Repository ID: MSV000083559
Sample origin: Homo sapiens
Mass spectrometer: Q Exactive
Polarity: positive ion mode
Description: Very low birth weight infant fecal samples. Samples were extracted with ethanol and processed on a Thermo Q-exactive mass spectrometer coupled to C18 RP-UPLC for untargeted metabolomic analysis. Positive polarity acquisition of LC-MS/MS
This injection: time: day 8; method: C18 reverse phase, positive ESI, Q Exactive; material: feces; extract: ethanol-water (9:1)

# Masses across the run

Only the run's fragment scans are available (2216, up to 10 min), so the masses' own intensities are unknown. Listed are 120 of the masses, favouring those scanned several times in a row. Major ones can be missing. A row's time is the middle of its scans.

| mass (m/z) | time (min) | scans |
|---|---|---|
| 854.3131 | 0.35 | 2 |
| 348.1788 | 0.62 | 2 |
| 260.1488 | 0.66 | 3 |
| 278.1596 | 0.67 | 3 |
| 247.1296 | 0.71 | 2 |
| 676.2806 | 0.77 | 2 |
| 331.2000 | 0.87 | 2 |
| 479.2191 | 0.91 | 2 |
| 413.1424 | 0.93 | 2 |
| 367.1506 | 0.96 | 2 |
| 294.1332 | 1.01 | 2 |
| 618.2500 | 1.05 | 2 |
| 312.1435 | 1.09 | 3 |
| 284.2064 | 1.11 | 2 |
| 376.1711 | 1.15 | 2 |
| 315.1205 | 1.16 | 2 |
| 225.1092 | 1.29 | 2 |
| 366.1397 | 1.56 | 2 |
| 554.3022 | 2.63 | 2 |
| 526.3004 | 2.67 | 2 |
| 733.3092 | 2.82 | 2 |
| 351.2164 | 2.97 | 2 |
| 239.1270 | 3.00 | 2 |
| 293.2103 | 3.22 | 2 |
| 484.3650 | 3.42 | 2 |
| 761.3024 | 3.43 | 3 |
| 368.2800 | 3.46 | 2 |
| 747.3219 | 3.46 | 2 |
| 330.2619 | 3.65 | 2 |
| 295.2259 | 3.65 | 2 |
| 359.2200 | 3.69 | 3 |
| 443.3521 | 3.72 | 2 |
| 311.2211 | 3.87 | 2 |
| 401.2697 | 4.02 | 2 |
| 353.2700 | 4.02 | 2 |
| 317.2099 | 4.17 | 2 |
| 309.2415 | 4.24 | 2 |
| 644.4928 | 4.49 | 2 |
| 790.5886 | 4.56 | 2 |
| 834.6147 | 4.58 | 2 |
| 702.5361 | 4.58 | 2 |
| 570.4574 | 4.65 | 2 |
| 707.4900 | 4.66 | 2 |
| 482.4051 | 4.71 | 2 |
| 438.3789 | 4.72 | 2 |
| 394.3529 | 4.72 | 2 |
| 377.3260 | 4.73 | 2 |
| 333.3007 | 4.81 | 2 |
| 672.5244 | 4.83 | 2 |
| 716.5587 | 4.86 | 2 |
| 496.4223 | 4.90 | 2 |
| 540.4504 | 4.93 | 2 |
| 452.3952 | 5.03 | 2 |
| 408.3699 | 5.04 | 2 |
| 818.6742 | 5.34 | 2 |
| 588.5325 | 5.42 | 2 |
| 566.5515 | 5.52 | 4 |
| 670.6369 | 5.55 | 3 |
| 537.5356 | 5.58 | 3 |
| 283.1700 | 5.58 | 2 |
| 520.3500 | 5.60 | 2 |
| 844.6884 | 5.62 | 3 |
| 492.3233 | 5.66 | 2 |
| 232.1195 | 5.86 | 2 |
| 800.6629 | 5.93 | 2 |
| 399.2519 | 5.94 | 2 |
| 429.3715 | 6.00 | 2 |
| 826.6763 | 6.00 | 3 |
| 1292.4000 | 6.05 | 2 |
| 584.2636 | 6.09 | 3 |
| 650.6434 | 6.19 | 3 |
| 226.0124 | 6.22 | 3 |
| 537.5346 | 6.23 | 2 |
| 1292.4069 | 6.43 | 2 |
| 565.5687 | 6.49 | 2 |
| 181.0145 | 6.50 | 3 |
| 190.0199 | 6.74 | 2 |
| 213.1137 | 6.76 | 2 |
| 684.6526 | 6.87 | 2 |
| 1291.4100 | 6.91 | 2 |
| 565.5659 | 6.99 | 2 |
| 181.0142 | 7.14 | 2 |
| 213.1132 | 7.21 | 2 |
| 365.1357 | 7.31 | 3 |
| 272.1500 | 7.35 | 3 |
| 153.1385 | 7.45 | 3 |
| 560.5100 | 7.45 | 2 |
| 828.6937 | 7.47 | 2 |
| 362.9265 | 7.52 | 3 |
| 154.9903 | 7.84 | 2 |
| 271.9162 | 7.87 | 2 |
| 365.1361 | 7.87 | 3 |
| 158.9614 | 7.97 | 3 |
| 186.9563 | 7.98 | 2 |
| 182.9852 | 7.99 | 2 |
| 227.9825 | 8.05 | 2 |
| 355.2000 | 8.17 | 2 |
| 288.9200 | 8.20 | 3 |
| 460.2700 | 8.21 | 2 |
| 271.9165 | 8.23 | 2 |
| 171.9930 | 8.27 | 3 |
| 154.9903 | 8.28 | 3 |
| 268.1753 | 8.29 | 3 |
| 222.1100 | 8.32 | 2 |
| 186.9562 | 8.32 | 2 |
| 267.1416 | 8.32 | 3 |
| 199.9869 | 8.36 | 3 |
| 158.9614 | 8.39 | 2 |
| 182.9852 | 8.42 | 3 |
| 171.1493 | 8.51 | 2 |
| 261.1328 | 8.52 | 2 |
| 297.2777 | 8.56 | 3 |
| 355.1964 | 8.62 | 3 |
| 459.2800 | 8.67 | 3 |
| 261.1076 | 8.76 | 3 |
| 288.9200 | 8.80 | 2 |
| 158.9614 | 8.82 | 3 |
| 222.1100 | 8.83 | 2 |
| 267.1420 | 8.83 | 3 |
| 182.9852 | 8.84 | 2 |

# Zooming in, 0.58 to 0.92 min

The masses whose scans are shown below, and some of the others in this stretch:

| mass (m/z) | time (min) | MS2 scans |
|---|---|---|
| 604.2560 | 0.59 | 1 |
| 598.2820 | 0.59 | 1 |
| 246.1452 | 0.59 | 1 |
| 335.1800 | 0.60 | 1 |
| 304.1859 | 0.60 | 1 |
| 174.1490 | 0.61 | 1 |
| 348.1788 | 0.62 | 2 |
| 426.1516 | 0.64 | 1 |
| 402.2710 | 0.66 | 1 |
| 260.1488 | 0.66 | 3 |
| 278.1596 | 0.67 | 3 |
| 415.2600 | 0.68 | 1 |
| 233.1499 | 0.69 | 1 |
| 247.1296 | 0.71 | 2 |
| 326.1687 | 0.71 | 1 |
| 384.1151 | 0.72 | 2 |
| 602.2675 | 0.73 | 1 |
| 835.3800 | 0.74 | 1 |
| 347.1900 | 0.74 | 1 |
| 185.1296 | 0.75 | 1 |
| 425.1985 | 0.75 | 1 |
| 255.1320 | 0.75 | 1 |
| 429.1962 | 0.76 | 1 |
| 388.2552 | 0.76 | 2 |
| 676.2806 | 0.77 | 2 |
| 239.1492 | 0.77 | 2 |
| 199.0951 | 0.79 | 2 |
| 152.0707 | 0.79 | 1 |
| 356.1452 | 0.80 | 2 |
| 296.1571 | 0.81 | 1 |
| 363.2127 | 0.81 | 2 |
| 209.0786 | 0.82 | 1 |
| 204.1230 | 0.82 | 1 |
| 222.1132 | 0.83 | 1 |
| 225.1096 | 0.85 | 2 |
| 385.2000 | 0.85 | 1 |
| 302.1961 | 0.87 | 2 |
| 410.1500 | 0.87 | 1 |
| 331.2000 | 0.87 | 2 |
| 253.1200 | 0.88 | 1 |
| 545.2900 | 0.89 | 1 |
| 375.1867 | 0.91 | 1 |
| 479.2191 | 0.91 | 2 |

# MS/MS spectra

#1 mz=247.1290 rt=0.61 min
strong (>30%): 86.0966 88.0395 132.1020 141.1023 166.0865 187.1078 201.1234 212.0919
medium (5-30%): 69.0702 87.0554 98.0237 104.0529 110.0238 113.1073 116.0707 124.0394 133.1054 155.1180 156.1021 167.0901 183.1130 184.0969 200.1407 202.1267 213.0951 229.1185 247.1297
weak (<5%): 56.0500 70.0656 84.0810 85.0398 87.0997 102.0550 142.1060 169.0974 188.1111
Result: Neutral formula C10H18N2O5 ([M+H]+); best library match aspartylleucine, SMILES CC(C)CC(NC(=O)C(N)CC(=O)O)C(=O)O. Regioisomers cannot be ruled out by MS2. Class: Organic acids and derivatives / Carboxylic acids and derivatives.
Annotated peaks: 56.0500 C3H6N+; 69.0702 C5H9+; 70.0656 C4H8N+; 84.0810 C5H10N+; 85.0398 C3H5N2O+; 86.0966 C5H12N+; 87.0554 C3H7N2O+; 88.0395 C3H6NO2+; 98.0237 C4H4NO2+; 110.0238 C5H4NO2+; 113.1073 C6H13N2+; 116.0707 C5H10NO2+; 124.0394 C6H6NO2+; 132.1020 C6H14NO2+; 141.1023 C7H13N2O+; 155.1180 C8H15N2O+ loss of C2H4O4; 156.1021 C8H14NO2+ loss of C2H5NO3; 166.0865 C9H12NO2+; 169.0974 C8H13N2O2+ loss of C2H6O3; 183.1130 C9H15N2O2+ loss of CH2O2 + H2O; 184.0969 C9H14NO3+ loss of CH5NO2; 187.1078 C8H15N2O3+ loss of C2H4O2; 201.1234 C9H17N2O3+ loss of CH2O2; 212.0919 C10H14NO4+ loss of H2O + NH3; 229.1185 C10H17N2O4+ loss of H2O; 247.1297 C10H19N2O5+ precursor

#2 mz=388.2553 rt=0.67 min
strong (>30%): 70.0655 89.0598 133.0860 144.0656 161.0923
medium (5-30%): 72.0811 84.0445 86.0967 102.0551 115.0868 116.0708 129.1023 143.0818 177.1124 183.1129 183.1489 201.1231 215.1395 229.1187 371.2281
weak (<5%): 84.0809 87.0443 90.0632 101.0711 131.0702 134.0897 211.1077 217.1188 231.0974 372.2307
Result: The ion is C16H38NO9+. Likely class: Organooxygen compounds. This scan alone may not settle the call.
Annotated peaks: 87.0443 C4H7O2+; 89.0598 C4H9O2+; 133.0860 C6H13O3+; 177.1124 C8H17O4+; 371.2281 C16H35O9+ loss of NH3

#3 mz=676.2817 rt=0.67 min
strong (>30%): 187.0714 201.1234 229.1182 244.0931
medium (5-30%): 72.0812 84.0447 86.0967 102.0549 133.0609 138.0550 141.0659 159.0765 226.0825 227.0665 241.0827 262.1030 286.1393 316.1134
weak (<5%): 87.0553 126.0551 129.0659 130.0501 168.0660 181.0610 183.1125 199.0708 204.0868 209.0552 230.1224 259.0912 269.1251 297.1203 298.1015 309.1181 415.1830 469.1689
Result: By mass alone: 102.0549 C4H8NO2+, 86.0967 C5H12N+, 84.0447 C4H6NO+, 72.0812 C4H10N+. Often a marker: 86.0967 (leucine or isoleucine immonium), 84.0447 (glutamate or glutamine fragment); isomers are possible. Formula: undetermined. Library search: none.

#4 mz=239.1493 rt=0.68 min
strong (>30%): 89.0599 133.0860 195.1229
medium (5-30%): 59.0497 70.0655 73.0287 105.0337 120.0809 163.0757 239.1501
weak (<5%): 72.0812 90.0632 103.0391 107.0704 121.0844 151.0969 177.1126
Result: By mass alone: 120.0809 C8H10N+, 89.0599 C4H9O2+, 70.0655 C4H8N+, 59.0497 C3H7O+. Often a marker: 89.0599 (polyethylene glycol unit); isomers are possible. Formula: undetermined. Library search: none.

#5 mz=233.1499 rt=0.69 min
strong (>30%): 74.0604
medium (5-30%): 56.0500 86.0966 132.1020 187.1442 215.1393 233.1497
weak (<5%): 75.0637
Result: The ion is C10H21N2O4+. Likely class: Carboxylic acids and derivatives.
Annotated peaks: 56.0500 C3H6N+; 74.0604 C3H8NO+; 86.0966 C5H12N+; 132.1020 C6H14NO2+; 187.1442 C9H19N2O2+ loss of CH2O2; 215.1393 C10H19N2O3+ loss of H2O; 233.1497 C10H21N2O4+ precursor

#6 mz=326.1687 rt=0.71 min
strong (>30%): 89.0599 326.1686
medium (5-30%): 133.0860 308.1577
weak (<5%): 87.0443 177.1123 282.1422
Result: Mass differences fit H2O to 308.1577. By mass alone: 89.0599 C4H9O2+, 87.0443 C4H7O2+. Often a marker: 89.0599 (polyethylene glycol unit); isomers are possible. Tentative formulas, best first: C15H24N3O5+ 0.23. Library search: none.

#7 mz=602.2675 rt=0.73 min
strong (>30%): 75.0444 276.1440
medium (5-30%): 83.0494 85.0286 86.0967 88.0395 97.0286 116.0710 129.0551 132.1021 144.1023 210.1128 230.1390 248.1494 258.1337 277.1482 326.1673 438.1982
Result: C24H44NO16+; most likely C24H43NO16 as [M+H]+. No structure assigned.
Annotated peaks: 75.0444 C3H7O2+; 83.0494 C5H7O+; 85.0286 C4H5O2+; 86.0967 C5H12N+; 88.0395 C3H6NO2+; 97.0286 C5H5O2+; 116.0710 C5H10NO2+; 129.0551 C6H9O3+; 132.1021 C6H14NO2+; 144.1023 C7H14NO2+; 210.1128 C11H16NO3+; 230.1390 C11H20NO4+; 248.1494 C11H22NO5+; 258.1337 C12H20NO5+; 276.1440 C12H22NO6+; 438.1982 C18H32NO11+

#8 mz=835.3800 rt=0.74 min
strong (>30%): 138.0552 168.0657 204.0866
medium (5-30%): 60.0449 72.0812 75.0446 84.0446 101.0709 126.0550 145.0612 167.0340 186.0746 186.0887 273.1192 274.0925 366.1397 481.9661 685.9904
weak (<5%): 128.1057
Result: By mass alone: 101.0709 C4H9N2O+, 84.0446 C4H6NO+, 75.0446 C3H7O2+, 72.0812 C4H10N+, 60.0449 C2H6NO+. Formula: undetermined. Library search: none.

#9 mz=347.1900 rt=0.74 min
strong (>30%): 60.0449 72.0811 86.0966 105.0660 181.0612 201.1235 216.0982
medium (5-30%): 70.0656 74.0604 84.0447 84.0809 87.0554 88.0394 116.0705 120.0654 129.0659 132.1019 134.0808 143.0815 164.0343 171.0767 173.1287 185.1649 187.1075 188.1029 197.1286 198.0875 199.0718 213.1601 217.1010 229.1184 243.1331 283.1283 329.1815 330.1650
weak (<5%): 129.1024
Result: [M+H]+ of C14H26N4O6; a weak lead is Ser-Gln-Ile, CCC(C)C(NC(=O)C(CCC(N)=O)NC(=O)C(N)CO)C(=O)O or something close to it.
Annotated peaks: 60.0449 C2H6NO+; 70.0656 C4H8N+; 72.0811 C4H10N+; 74.0604 C3H8NO+; 84.0447 C4H6NO+; 84.0809 C5H10N+; 86.0966 C5H12N+; 87.0554 C3H7N2O+; 88.0394 C3H6NO2+; 105.0660 C3H9N2O2+; 116.0705 C5H10NO2+; 120.0654 C4H10NO3+; 129.0659 C5H9N2O2+; 129.1024 C6H13N2O+; 132.1019 C6H14NO2+; 134.0808 C5H12NO3+; 143.0815 C6H11N2O2+; 164.0343 C8H6NO3+; 171.0767 C7H11N2O3+; 173.1287 C8H17N2O2+; 181.0612 C8H9N2O3+; 185.1649 C10H21N2O+; 187.1075 C8H15N2O3+; 188.1029 C7H14N3O3+; 197.1286 C10H17N2O2+; 198.0875 C8H12N3O3+; 199.0718 C8H11N2O4+; 201.1235 C9H17N2O3+; 213.1601 C11H21N2O2+; 216.0982 C8H14N3O4+; 229.1184 C10H17N2O4+; 243.1331 C11H19N2O4+; 283.1283 C13H19N2O5+; 329.1815 C14H25N4O5+ loss of H2O; 330.1650 C14H24N3O6+ loss of NH3
Structure candidates for C14H26N4O6 [M+H]+, most likely first: 0.12 Ser-Gln-Ile, CCC(C)C(NC(=O)C(CCC(N)=O)NC(=O)C(N)CO)C(=O)O; 0.05 Gln-Ser-Ile, CCC(C)C(NC(=O)C(CO)NC(=O)C(N)CCC(N)=O)C(=O)O; 0.04 Ser-Gln-Leu, CC(C)CC(NC(=O)C(CCC(N)=O)NC(=O)C(N)CO)C(=O)O; 0.03 Gln-Ser-Leu, CC(C)CC(NC(=O)C(CO)NC(=O)C(N)CCC(N)=O)C(=O)O; 0.76 something else

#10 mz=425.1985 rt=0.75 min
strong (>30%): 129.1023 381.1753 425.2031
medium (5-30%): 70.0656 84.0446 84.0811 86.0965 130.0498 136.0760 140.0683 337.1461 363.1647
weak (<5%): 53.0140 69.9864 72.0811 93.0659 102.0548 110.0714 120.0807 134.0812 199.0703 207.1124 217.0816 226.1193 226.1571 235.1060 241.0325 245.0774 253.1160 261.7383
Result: By mass alone: 134.0812 C5H12NO3+, 130.0498 C5H8NO3+, 120.0807 C8H10N+, 102.0548 C4H8NO2+, 86.0965 C5H12N+, 84.0811 C5H10N+, 84.0446 C4H6NO+, 72.0811 C4H10N+, 70.0656 C4H8N+, 53.0140 C2HN2+. Often a marker: 86.0965 (leucine or isoleucine immonium), 84.0811 (lysine or pipecolate immonium), 84.0446 (glutamate or glutamine fragment); isomers are possible. Formula: undetermined. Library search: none.

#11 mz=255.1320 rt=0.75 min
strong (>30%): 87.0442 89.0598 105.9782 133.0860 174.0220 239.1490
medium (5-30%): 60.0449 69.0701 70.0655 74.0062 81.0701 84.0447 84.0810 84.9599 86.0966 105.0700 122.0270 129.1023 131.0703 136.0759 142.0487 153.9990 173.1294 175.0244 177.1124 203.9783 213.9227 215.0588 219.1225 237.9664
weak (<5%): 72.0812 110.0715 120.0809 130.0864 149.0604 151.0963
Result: Tentative composition C12H19N2O4+. The call may need more than this one scan.
Annotated peaks: 60.0449 C2H6NO+; 69.0701 C5H9+; 70.0655 C4H8N+; 81.0701 C6H9+; 84.0447 C4H6NO+; 84.0810 C5H10N+; 86.0966 C5H12N+; 87.0442 C4H7O2+; 89.0598 C4H9O2+; 105.0700 C8H9+; 129.1023 C6H13N2O+; 131.0703 C6H11O3+; 133.0860 C6H13O3+; 136.0759 C8H10NO+; 151.0963 C6H15O4+; 173.1294 C8H17N2O2+ loss of C4H2O2; 177.1124 C8H17O4+ loss of C4H2N2

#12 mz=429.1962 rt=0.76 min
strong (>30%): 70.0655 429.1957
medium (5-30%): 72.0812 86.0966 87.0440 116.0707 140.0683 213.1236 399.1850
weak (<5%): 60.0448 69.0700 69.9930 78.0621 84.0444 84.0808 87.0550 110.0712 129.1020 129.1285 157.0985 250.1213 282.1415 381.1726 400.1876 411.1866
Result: Mass differences fit H2O to 411.1866, CH2O to 399.1850. By mass alone: 129.1285 C8H17O+, 116.0707 C5H10NO2+, 87.0550 C3H7N2O+, 87.0440 C4H7O2+, 86.0966 C5H12N+, 84.0808 C5H10N+, 84.0444 C4H6NO+, 72.0812 C4H10N+, 70.0655 C4H8N+, 69.0700 C5H9+, 60.0448 C2H6NO+. Often a marker: 86.0966 (leucine or isoleucine immonium), 70.0655 (proline immonium); isomers are possible. Tentative formulas, best first: C22H29N4O3S+ 0.23. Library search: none.

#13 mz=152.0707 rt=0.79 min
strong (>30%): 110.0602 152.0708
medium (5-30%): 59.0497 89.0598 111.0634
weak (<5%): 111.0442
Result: C8H10NO2+; most likely C8H9NO2 as [M+H]+. No structure assigned.
Annotated peaks: 59.0497 C3H7O+ loss of C5H3NO; 110.0602 C6H8NO+ loss of C2H2O; 111.0442 C6H7O2+ loss of C2H3N; 152.0708 C8H10NO2+ precursor
Structure candidates for C8H9NO2 [M+H]+, most likely first: 0.49 Acetaminophen, CC(=O)Nc1ccc(O)cc1; 0.51 something else

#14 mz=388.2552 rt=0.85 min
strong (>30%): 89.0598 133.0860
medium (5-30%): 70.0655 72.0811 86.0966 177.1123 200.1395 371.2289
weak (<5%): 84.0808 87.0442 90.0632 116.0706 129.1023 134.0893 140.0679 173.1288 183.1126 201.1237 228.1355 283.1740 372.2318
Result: Likely Octaethylene glycol, OCCOCCOCCOCCOCCOCCOCCOCCO (C16H34O9, [M+NH4]+). Likely class: Organooxygen compounds.
Annotated peaks: 89.0598 C4H9O2+; 133.0860 C6H13O3+; 177.1123 C8H17O4+; 371.2289 C16H35O9+ loss of NH3
Structure candidates for C16H34O9 [M+NH4]+, most likely first: 0.87 Octaethylene glycol, OCCOCCOCCOCCOCCOCCOCCOCCO; 0.13 something else

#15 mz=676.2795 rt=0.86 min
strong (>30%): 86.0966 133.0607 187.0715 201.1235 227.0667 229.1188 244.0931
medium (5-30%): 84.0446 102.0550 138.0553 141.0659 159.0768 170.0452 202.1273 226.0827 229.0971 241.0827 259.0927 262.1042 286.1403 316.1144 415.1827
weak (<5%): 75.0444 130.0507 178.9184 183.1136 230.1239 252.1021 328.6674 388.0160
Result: By mass alone: 102.0550 C4H8NO2+, 86.0966 C5H12N+, 84.0446 C4H6NO+. Often a marker: 86.0966 (leucine or isoleucine immonium), 84.0446 (glutamate or glutamine fragment); isomers are possible. Formula: undetermined. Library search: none.

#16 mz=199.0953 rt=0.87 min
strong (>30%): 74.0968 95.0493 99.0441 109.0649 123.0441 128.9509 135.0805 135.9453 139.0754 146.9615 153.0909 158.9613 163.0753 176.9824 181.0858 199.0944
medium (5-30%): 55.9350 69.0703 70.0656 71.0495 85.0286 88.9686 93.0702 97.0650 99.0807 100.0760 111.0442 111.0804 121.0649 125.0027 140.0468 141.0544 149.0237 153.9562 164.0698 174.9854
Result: Mass differences fit H2O to 181.0858, 2 H2O to 163.0753, C2H4O2 to 139.0754, CH2O2 + H2O to 135.0805. By mass alone: 93.0702 C7H9+, 85.0286 C4H5O2+, 70.0656 C4H8N+, 69.0703 C5H9+. Formula: undetermined. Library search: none.

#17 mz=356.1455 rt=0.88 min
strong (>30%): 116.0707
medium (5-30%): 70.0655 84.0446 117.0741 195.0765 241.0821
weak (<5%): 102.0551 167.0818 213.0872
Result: C15H22N3O7+; most likely C15H21N3O7 as [M+H]+. No structure assigned.
Annotated peaks: 70.0655 C4H8N+; 84.0446 C4H6NO+; 116.0707 C5H10NO2+; 195.0765 C9H11N2O3+; 213.0872 C9H13N2O4+; 241.0821 C10H13N2O5+
Structure candidates, most likely first: 0.18 Glu-Glu-Pro, NC(CCC(=O)O)C(=O)NC(CCC(=O)O)C(=O)N1CCCC1C(=O)O as [M+H-H2O]+; 0.13 O=C(O)CCC(NC(=O)C1CCC(=O)N1)C(=O)N1CCCC1C(=O)O as [M+H]+ (in silico); 0.69 something else

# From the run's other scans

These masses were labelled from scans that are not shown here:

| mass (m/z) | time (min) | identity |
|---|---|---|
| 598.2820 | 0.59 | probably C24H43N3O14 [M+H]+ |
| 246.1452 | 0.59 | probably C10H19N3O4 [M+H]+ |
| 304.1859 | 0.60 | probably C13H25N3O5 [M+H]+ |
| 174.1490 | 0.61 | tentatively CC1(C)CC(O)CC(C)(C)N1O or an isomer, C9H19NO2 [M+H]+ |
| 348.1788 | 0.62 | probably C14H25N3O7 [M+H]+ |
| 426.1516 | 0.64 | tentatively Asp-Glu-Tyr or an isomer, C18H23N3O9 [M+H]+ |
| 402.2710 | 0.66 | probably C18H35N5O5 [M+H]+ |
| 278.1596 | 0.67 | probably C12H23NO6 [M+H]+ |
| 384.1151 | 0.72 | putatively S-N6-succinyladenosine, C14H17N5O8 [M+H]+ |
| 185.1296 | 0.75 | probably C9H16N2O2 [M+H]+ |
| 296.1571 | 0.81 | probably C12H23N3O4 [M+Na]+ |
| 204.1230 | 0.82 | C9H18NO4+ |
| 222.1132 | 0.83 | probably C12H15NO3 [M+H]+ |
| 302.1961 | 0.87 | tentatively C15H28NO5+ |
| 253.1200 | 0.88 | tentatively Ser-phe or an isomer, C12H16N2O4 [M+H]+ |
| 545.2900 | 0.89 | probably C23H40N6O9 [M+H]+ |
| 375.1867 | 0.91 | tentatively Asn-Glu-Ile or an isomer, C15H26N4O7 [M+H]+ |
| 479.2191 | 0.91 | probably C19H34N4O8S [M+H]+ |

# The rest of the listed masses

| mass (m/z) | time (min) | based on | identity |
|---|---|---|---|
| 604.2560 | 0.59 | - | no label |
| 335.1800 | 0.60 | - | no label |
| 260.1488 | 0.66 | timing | probably [M+H-H2O]+ of the molecule that gives 278.1596 (C12H23NO6) |
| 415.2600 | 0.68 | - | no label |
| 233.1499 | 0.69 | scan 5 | C10H21N2O4+ |
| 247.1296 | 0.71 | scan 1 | putatively aspartylleucine or an isomer, C10H18N2O5 [M+H]+ |
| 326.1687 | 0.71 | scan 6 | no label |
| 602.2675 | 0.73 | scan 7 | probably C24H43NO16 [M+H]+ |
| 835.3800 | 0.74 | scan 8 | no label |
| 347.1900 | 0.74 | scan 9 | tentatively Ser-Gln-Ile or an isomer, C14H26N4O6 [M+H]+ |
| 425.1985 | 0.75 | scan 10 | no label |
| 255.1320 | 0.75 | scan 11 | tentatively C12H19N2O4+ |
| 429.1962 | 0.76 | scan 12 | no label |
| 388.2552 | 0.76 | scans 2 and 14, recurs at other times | likely Octaethylene glycol, C16H34O9 [M+NH4]+, usually a lab contaminant (perhaps background, or a peak's tail) |
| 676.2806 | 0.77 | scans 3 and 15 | no label |
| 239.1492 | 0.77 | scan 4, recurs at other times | no label (perhaps background, or a peak's tail) |
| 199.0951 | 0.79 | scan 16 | no label |
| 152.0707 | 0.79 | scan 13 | probably C8H9NO2 [M+H]+ |
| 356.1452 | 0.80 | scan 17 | probably C15H21N3O7 [M+H]+ |
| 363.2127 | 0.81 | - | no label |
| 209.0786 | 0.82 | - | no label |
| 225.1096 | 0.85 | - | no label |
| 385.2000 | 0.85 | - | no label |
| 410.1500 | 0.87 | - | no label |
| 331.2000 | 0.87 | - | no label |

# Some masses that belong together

- At 0.67 min, 2 masses probably come from one molecule, C12H23NO6: 278.1596 [M+H]+ and 260.1488 [M+H-H2O]+.